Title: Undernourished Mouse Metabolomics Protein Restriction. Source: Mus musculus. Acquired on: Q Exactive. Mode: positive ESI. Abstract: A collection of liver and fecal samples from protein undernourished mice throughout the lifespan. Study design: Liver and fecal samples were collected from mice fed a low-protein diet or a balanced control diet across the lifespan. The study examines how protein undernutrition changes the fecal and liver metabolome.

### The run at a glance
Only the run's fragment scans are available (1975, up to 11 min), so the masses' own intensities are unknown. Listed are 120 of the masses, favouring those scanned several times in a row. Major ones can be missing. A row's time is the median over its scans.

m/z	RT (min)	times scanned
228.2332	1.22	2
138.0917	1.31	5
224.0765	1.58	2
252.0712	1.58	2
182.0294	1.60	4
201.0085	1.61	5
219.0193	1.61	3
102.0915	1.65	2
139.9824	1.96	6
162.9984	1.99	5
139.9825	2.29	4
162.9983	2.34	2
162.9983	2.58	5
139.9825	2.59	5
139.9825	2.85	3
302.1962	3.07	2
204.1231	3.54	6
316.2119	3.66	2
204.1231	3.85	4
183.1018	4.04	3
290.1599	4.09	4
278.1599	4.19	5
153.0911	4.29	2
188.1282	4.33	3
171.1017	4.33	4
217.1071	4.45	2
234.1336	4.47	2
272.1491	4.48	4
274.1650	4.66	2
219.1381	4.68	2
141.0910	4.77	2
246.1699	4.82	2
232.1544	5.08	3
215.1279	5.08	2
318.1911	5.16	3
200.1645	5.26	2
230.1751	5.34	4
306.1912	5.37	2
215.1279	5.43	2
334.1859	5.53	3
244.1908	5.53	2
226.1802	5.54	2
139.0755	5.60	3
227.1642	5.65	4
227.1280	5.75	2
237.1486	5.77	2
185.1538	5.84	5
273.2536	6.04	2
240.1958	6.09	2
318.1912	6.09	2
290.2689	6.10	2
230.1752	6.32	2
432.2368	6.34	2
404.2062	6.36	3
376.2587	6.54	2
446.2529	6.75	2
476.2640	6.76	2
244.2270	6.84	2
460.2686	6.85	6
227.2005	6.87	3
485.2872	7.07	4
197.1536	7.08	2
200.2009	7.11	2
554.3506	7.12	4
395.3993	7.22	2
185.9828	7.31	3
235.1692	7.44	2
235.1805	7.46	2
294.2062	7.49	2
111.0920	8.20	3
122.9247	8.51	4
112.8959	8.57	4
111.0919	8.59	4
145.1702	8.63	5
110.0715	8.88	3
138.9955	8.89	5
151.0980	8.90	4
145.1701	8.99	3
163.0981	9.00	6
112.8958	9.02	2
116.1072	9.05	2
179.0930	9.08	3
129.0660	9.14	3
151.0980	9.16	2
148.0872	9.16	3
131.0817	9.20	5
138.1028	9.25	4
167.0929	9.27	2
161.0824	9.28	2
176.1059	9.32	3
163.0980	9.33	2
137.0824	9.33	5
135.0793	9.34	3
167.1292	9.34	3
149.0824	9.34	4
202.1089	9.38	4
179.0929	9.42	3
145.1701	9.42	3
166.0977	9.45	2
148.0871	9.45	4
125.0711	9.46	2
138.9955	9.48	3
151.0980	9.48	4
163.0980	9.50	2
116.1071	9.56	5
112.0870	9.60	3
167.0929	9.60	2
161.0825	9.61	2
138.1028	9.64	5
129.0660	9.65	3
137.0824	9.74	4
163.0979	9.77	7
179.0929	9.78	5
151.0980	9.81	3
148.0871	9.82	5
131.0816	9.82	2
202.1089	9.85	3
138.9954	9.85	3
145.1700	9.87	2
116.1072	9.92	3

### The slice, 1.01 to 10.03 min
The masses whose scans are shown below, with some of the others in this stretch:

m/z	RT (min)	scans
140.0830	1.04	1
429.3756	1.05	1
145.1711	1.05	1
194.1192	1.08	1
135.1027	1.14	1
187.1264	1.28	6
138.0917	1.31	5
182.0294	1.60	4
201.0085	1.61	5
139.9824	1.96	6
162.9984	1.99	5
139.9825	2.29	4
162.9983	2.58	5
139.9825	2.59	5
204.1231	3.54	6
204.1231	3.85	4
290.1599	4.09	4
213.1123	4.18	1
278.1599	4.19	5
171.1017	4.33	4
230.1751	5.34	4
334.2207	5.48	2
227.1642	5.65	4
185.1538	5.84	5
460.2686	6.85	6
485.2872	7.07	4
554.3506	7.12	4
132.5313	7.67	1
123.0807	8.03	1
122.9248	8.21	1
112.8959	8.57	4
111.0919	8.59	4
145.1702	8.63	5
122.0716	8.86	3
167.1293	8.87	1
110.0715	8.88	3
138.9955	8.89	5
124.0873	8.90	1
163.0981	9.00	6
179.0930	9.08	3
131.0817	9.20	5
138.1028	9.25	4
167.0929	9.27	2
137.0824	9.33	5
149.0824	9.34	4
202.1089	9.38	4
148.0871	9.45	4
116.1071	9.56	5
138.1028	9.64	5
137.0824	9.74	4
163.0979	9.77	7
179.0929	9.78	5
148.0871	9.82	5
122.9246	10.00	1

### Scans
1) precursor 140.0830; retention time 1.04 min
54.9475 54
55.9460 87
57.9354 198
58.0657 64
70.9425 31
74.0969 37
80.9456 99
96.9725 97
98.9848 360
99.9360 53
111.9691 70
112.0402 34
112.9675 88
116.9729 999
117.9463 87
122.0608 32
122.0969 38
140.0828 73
Composition C6H10N3O+; not identified further. A better scan would help confirm this. Some main peaks are unassigned, so the spectrum may be mixed.

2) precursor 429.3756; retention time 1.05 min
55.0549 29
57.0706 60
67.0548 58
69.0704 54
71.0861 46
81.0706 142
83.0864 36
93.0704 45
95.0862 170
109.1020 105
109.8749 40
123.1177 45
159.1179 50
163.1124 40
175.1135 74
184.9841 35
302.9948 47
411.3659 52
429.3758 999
Ion C29H49O2+, likely [M+H]+ of C29H48O2; structure open. A better scan would help confirm this.
Peak formulas, by exact mass: 55.0549 = C4H7+; 57.0706 = C4H9+; 67.0548 = C5H7+; 69.0704 = C5H9+; 71.0861 = C5H11+; 81.0706 = C6H9+; 83.0864 = C6H11+; 93.0704 = C7H9+; 95.0862 = C7H11+; 109.1020 = C8H13+; 123.1177 = C9H15+; 159.1179 = C12H15+; 163.1124 = C11H15O+; 429.3758 = precursor
Ranked candidates for C29H48O2 [M+H]+: CCC(CCC(C)C1CCC2C3C(=O)C=C4CC(O)CCC4(C)C3CCC12C)C(C)C: 0.23; Stigmastane-3,6-dione, CCC(CCC(C)C1CCC2C3CC(=O)C4CC(=O)CCC4(C)C3CCC12C)C(C)C: 0.10; CCC(CCC(C)C1CCC2C3C(C=O)=C4CC(O)CCC4(C)C3CCC12C)C(C)C: 0.07; CCC(CCC(C)C1CCC2C3C(=O)C(=O)C4CCCCC4(C)C3CCC12C)C(C)C: 0.04; not listed: 0.56

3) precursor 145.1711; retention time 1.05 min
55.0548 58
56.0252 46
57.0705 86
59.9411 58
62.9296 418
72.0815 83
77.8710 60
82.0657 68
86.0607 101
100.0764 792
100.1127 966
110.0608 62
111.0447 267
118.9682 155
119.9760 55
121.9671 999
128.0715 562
Tentative composition C8H21N2+. A better scan would help confirm this. Some main peaks are unassigned, so the spectrum may be mixed.

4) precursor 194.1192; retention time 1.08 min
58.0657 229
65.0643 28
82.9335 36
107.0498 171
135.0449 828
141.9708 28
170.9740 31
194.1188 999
Tentatively (4-carboxyphenyl)methyl-trimethylazanium, C[N+](C)(C)Cc1ccc(C(=O)O)cc1 or a related isomer (C11H16NO2, [M]+).
Peak formulas, by exact mass: 58.0657 = C3H8N+; 107.0498 = C7H7O+; 135.0449 = C8H7O2+; 194.1188 = precursor
Ranked candidates for C11H16NO2 [M]+: (4-carboxyphenyl)methyl-trimethylazanium, C[N+](C)(C)Cc1ccc(C(=O)O)cc1: 0.35; (3-carboxyphenyl)methyl-trimethylazanium, C[N+](C)(C)Cc1cccc(C(=O)O)c1: 0.06; not listed: 0.59

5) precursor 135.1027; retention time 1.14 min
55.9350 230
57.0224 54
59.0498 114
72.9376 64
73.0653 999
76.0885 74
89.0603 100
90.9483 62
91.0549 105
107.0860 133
Tentative composition C6H15O3+. A better scan would help confirm this.
Peak formulas, by exact mass: 59.0498 = C3H7O+; 73.0653 = C4H9O+; 89.0603 = C4H9O2+
Ranked candidates for C6H14O3 [M+H]+: 2-(2-Ethoxyethoxy)ethanol, CCOCCOCCO: 0.42; not listed: 0.58

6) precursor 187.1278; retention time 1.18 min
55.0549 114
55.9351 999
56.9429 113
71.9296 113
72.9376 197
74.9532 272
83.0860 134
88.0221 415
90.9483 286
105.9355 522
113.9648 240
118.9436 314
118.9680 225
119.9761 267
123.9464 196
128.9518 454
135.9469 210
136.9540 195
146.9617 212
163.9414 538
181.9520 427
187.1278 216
Reads as inorganic or metal-containing ion.

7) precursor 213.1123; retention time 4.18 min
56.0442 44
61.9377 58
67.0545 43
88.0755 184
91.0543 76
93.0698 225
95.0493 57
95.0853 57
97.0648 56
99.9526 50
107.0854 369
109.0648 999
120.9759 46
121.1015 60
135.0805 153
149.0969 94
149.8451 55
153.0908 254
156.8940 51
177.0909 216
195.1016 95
Ion C11H17O4+, likely [M+H]+ of C11H16O4; structure open.
Peak formulas, by exact mass: 67.0545 = C5H7+; 91.0543 = C7H7+; 93.0698 = C7H9+; 95.0493 = C6H7O+; 95.0853 = C7H11+; 97.0648 = C6H9O+; 107.0854 = C8H11+; 109.0648 = C7H9O+; 121.1015 = C9H13+; 135.0805 = C9H11O+; 149.0969 = C10H13O+; 153.0908 = C9H13O2+; 177.0909 = C11H13O2+; 195.1016 = C11H15O3+

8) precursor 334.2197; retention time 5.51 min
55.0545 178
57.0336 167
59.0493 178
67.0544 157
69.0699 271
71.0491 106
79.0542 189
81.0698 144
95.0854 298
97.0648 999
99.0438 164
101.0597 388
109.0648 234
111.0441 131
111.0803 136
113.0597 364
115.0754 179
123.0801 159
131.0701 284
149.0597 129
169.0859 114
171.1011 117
By mass alone: 95.0854 C7H11+, 81.0698 C6H9+, 79.0542 C6H7+, 69.0699 C5H9+, 67.0544 C5H7+, 59.0493 C3H7O+, 57.0336 C3H5O+, 55.0545 C4H7+.

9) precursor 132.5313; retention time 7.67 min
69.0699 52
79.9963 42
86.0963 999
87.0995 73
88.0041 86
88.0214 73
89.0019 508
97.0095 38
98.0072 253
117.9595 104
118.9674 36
No confident match or formula.

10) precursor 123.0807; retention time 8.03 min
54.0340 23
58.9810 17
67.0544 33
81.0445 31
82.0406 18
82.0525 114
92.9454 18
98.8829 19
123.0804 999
Tentative composition C8H11O+.

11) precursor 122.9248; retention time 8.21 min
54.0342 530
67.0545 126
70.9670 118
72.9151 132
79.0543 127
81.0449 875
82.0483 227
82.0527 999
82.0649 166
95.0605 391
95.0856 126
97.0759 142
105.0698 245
Unknown.

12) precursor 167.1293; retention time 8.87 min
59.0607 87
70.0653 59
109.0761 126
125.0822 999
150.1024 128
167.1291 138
Ion C8H15N4+, likely [M+H]+ of C8H14N4; structure open.
Peak formulas, by exact mass: 59.0607 = C2H7N2+; 70.0653 = C4H8N+; 109.0761 = C6H9N2+; 125.0822 = C5H9N4+; 150.1024 = C8H12N3+; 167.1291 = precursor

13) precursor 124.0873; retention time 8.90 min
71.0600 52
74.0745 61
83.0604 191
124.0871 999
Composition C6H10N3+; not identified further.
Peak formulas, by exact mass: 71.0600 = C3H7N2+; 83.0604 = C4H7N2+; 124.0871 = precursor

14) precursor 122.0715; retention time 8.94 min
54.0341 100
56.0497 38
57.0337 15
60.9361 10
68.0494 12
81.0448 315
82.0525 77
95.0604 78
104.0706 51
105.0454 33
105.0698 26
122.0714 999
Composition C6H8N3+; not identified further.
Peak formulas, by exact mass: 54.0341 = C3H4N+; 56.0497 = C3H6N+; 81.0448 = C4H5N2+; 95.0604 = C5H7N2+; 105.0454 = C6H5N2+; 122.0714 = precursor

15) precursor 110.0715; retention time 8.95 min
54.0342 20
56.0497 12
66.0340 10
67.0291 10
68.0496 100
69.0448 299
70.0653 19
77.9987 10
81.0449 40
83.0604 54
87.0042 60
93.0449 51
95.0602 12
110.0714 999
Composition C5H8N3+; not identified further.
Peak formulas, by exact mass: 54.0342 = C3H4N+; 56.0497 = C3H6N+; 68.0496 = C4H6N+; 69.0448 = C3H5N2+; 70.0653 = C4H8N+; 81.0449 = C4H5N2+; 83.0604 = C4H7N2+; 93.0449 = C5H5N2+; 110.0714 = precursor

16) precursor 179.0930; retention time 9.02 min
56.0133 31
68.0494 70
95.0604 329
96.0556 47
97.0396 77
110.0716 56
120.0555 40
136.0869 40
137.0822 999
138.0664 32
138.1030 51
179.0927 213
Composition C8H11N4O+; not identified further.
Peak formulas, by exact mass: 68.0494 = C4H6N+; 95.0604 = C5H7N2+; 96.0556 = C4H6N3+; 97.0396 = C4H5N2O+; 110.0716 = C5H8N3+; 136.0869 = C7H10N3+; 137.0822 = C6H9N4+; 179.0927 = precursor

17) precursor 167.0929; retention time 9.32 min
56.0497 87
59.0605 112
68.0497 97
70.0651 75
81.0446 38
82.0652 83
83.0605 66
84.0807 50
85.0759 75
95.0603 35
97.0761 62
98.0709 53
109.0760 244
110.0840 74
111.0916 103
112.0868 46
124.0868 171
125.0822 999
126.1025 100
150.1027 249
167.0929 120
Ion C7H11N4O+, likely [M+H]+ of C7H10N4O; structure open.
Peak formulas, by exact mass: 56.0497 = C3H6N+; 59.0605 = C2H7N2+; 68.0497 = C4H6N+; 70.0651 = C4H8N+; 82.0652 = C5H8N+; 83.0605 = C4H7N2+; 84.0807 = C5H10N+; 85.0759 = C4H9N2+; 97.0761 = C5H9N2+; 98.0709 = C4H8N3+; 109.0760 = C6H9N2+; 111.0916 = C6H11N2+; 112.0868 = C5H10N3+; 124.0868 = C6H10N3+; 125.0822 = C5H9N4+; 167.0929 = precursor
Ranked candidates for C7H10N4O [M+H]+: CC(=O)Nc1nc(C)nc(C)n1 (in silico): 0.09; CC(=O)Nc1nnc(C)c(C)n1 (in silico): 0.05; N-(4-amino-2-methylpyrimidin-5-yl)acetamide, CC(=O)Nc1cnc(C)nc1N: 0.04; not listed: 0.82

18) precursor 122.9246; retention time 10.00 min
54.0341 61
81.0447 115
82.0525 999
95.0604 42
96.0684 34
Not annotated.

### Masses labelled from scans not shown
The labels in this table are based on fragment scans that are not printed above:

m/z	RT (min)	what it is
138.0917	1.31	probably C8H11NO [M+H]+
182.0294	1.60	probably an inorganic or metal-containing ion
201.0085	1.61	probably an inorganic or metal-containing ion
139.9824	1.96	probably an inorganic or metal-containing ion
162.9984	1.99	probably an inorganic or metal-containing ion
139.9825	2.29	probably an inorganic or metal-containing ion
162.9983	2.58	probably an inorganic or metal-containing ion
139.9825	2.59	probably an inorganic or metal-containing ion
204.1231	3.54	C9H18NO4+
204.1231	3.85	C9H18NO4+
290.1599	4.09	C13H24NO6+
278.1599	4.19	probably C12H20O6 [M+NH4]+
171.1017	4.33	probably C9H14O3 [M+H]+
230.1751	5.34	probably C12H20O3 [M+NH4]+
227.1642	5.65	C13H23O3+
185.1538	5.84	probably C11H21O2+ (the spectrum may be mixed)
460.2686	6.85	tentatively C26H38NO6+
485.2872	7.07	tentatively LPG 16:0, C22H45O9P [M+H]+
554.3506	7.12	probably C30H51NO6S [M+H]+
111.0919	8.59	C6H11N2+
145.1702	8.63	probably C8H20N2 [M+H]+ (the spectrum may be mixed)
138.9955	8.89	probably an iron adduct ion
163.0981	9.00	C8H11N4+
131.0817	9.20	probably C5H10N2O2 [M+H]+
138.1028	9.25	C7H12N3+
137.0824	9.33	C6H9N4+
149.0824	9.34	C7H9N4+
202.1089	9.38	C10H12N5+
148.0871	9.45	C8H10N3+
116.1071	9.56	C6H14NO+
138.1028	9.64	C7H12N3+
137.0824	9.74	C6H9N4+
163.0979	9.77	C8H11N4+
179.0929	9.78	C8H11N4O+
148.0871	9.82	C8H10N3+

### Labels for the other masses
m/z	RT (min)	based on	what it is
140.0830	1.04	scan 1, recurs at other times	probably C6H10N3O+ (the spectrum may be mixed) (perhaps background, or a peak's tail)
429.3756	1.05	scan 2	probably C29H48O2 [M+H]+
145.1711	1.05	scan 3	tentatively C8H21N2+ (the spectrum may be mixed)
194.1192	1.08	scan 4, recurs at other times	tentatively (4-carboxyphenyl)methyl-trimethylazanium or an isomer, C11H16NO2 [M]+, usually a lab contaminant (perhaps background, or a peak's tail)
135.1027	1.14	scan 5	tentatively C6H15O3+
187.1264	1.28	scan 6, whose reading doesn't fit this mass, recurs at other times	unknown (perhaps background, or a peak's tail)
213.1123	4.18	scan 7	probably C11H16O4 [M+H]+
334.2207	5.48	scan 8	unknown
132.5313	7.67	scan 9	unknown
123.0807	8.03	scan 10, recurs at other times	tentatively C8H11O+ (perhaps background, or a peak's tail)
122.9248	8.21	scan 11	unknown
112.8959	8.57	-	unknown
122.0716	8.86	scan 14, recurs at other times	C6H8N3+ (perhaps background, or a peak's tail)
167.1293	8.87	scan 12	probably C8H14N4 [M+H]+
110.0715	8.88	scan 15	C5H8N3+
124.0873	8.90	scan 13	C6H10N3+
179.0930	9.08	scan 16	C8H11N4O+
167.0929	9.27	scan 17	probably C7H10N4O [M+H]+
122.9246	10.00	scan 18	unknown